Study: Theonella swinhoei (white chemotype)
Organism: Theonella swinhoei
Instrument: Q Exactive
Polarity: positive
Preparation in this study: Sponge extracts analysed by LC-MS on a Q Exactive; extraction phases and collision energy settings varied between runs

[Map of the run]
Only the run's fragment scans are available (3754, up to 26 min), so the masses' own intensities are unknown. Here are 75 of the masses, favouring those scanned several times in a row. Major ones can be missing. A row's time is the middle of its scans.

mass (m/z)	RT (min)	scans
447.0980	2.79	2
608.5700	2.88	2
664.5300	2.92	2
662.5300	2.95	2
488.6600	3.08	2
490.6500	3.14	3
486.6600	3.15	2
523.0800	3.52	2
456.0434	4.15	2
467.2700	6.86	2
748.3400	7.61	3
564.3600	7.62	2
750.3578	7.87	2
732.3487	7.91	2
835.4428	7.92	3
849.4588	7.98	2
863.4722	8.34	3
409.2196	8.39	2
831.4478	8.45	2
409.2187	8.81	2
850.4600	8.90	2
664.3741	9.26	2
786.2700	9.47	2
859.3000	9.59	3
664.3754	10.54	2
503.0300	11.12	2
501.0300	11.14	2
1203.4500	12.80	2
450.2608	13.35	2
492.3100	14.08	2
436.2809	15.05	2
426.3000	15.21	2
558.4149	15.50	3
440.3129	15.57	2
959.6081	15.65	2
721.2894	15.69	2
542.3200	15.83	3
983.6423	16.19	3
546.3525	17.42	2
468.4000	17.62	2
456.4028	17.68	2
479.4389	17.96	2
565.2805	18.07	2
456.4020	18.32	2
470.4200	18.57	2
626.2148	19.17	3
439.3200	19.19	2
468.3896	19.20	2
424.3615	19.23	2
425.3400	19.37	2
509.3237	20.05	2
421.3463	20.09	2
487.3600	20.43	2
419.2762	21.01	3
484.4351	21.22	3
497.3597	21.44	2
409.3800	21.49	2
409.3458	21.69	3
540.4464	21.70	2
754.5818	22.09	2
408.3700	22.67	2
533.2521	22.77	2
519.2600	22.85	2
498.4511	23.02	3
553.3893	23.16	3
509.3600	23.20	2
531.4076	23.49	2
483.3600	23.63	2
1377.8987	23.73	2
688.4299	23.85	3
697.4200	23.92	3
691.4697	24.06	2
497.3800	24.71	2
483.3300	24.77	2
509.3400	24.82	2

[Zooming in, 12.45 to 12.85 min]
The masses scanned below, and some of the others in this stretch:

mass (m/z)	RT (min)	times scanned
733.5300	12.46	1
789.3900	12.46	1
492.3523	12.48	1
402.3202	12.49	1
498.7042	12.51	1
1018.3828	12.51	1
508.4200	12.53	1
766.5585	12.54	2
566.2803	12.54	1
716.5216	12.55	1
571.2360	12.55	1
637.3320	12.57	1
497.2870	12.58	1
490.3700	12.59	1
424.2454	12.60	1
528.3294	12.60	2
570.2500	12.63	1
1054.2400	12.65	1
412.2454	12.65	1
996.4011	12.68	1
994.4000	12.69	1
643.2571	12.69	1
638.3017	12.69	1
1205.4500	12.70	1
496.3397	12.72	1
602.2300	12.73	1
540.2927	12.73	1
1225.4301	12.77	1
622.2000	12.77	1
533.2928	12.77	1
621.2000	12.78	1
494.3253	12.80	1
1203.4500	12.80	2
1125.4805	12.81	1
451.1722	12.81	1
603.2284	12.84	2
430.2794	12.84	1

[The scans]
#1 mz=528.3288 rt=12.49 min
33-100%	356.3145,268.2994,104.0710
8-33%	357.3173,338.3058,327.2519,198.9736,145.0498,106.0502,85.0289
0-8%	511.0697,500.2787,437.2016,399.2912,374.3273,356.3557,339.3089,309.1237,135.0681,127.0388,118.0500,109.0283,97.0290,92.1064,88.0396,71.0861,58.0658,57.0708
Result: Fragments with one fitting formula: 118.0500 C4H8NO3+, 106.0502 C3H8NO3+, 104.0710 C4H10NO2+, 85.0289 C4H5O2+. No formula scored well. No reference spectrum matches.

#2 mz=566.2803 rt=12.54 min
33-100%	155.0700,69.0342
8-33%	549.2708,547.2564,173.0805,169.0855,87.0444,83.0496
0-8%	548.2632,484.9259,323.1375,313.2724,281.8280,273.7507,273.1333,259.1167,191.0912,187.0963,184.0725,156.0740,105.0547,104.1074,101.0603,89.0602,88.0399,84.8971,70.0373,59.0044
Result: Fragments with one fitting formula: 101.0603 C5H9O2+, 87.0444 C4H7O2+, 83.0496 C5H7O+, 69.0342 C4H5O+. No formula scored well. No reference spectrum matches.

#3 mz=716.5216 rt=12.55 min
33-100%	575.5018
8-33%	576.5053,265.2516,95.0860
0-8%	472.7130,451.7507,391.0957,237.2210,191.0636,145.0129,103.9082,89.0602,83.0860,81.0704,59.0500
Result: PE 34:2, C39H74NO8P, [M+H]+; phosphatidylethanolamine by its class-specific fragments.
Fragment ions: 81.0704 C6H9+; 83.0860 C6H11+; 95.0860 C7H11+; 145.0129 C5H5O5+

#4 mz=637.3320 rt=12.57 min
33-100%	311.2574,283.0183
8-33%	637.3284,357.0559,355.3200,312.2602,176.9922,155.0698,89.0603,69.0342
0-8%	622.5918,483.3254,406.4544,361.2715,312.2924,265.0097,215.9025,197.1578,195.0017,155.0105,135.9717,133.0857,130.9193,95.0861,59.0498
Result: Fragments with one fitting formula: 95.0861 C7H11+, 89.0603 C4H9O2+, 69.0342 C4H5O+. Commonly read as 89.0603 (polyethylene glycol unit), though other structures fit. No formula scored well. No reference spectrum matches.

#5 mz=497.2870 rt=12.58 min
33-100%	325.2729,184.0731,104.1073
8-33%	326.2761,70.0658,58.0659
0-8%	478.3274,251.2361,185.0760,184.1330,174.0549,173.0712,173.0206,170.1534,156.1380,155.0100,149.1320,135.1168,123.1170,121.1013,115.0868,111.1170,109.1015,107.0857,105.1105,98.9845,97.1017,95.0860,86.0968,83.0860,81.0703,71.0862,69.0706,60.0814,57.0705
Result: Fragments with one fitting formula: 104.1073 C5H14NO+, 95.0860 C7H11+, 70.0658 C4H8N+, 58.0659 C3H8N+. Commonly read as 104.1073 (choline), though other structures fit. No formula scored well. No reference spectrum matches.

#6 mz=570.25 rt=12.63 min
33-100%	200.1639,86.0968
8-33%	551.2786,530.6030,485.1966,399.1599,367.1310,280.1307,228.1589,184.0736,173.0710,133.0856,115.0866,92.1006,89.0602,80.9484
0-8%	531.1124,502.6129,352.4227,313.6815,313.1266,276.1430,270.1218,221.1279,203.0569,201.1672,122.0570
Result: Fragments with one fitting formula: 115.0866 C5H11N2O+, 89.0602 C4H9O2+, 86.0968 C5H12N+. No formula scored well. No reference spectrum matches.

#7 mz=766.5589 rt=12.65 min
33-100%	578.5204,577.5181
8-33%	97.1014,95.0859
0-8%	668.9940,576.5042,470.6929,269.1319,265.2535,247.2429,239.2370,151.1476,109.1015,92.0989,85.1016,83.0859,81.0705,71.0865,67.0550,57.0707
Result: Fragments are those of a phosphatidylglycerol (or its isomer BMP). Mass fits PG 34:1, C40H77O10P, as [M+NH4]+. Sum composition; the individual chains are not resolved.
Fragment ions: 81.0705 C6H9+; 83.0859 C6H11+; 95.0859 C7H11+; 97.1014 C7H13+; 109.1015 C8H13+; 239.2370 C16H31O+

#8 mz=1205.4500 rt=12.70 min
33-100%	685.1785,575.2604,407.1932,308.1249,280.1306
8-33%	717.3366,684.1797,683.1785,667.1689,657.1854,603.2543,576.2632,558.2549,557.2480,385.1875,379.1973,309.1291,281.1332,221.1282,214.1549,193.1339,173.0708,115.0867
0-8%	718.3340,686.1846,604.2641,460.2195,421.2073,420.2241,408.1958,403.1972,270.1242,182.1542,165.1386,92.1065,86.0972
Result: Fragments with one fitting formula: 165.1386 C10H17N2+, 115.0867 C5H11N2O+, 86.0972 C5H12N+. No formula scored well. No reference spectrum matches.

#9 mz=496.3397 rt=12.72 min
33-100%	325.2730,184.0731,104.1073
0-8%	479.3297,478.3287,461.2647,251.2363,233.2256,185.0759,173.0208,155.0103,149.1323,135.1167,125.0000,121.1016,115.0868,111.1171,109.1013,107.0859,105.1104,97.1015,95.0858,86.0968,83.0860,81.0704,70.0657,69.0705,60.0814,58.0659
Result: Fragments are those of a lysophosphatidylcholine. Mass fits LPC 16:0, C24H50NO7P, as [M+H]+.
Fragment ions: 58.0659 C3H8N+; 95.0858 C7H11+; 104.1073 C5H14NO+; 155.0103 C3H8O5P+; 184.0731 C5H15NO4P+

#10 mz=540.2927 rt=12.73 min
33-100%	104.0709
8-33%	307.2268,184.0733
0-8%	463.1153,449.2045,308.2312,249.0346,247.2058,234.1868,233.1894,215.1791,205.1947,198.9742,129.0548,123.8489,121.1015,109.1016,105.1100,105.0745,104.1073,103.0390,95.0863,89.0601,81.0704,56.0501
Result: Fragments with one fitting formula: 104.1073 C5H14NO+, 104.0709 C4H10NO2+, 56.0501 C3H6N+. No formula scored well. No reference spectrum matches.

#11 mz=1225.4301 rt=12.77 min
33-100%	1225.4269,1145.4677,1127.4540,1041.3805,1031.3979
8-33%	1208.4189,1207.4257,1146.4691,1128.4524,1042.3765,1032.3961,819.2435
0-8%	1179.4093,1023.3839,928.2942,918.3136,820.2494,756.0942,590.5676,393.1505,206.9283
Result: No formula scored well. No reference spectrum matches.

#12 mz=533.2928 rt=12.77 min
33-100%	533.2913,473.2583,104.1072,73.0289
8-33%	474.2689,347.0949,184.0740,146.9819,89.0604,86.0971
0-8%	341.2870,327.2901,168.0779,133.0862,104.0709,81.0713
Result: Fragments with one fitting formula: 133.0862 C6H13O3+, 104.1072 C5H14NO+, 104.0709 C4H10NO2+, 89.0604 C4H9O2+, 86.0971 C5H12N+, 73.0289 C3H5O2+. Commonly read as 104.1072 (choline), 89.0604 (polyethylene glycol unit), though other structures fit. No formula scored well. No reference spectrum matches.

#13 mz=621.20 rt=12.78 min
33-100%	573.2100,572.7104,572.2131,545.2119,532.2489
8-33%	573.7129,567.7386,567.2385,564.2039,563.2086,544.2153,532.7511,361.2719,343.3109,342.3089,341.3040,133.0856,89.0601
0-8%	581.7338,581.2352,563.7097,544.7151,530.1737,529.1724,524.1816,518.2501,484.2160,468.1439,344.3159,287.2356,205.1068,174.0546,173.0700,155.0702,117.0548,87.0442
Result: Fragments with one fitting formula: 117.0548 C5H9O3+, 89.0601 C4H9O2+. Commonly read as 89.0601 (polyethylene glycol unit), though other structures fit. No formula scored well. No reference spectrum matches.

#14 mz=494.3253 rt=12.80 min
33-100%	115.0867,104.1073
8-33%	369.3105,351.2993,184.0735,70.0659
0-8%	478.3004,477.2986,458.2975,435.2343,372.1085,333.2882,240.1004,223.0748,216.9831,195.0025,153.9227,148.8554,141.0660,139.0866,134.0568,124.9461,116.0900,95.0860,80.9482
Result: Fragments with one fitting formula: 115.0867 C5H11N2O+, 104.1073 C5H14NO+, 70.0659 C4H8N+. Commonly read as 104.1073 (choline), though other structures fit. No formula scored well. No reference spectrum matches.

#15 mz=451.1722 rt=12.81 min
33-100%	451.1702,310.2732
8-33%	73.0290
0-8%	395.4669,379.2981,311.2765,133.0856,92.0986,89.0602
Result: Fragments with one fitting formula: 89.0602 C4H9O2+, 73.0290 C3H5O2+. No formula scored well. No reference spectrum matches.

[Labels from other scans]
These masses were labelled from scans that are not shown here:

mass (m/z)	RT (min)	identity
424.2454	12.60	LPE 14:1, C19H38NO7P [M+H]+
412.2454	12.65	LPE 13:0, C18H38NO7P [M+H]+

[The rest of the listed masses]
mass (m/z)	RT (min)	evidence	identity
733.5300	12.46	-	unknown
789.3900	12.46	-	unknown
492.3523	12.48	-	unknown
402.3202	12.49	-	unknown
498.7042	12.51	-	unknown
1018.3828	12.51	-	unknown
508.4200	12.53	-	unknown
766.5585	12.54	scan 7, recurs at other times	PG 34:1 or its isomer BMP, C40H77O10P [M+NH4]+ (perhaps background, or a peak's tail)
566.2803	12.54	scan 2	unknown
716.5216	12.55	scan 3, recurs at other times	PE 34:2, C39H74NO8P [M+H]+ (perhaps background, or a peak's tail)
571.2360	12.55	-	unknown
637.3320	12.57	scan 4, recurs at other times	unknown (perhaps background, or a peak's tail)
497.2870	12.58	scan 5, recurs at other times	unknown (perhaps background, or a peak's tail)
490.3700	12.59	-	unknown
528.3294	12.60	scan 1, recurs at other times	unknown (perhaps background, or a peak's tail)
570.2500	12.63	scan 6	unknown
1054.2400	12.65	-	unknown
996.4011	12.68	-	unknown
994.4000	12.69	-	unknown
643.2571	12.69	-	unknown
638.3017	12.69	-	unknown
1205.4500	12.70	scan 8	unknown
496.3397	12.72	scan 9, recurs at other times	LPC 16:0, C24H50NO7P [M+H]+ (perhaps background, or a peak's tail)
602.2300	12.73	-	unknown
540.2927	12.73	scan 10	unknown
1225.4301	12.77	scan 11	unknown
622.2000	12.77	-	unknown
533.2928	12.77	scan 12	unknown
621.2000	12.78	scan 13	unknown
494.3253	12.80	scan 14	unknown
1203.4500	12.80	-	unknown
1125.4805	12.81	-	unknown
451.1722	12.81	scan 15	unknown
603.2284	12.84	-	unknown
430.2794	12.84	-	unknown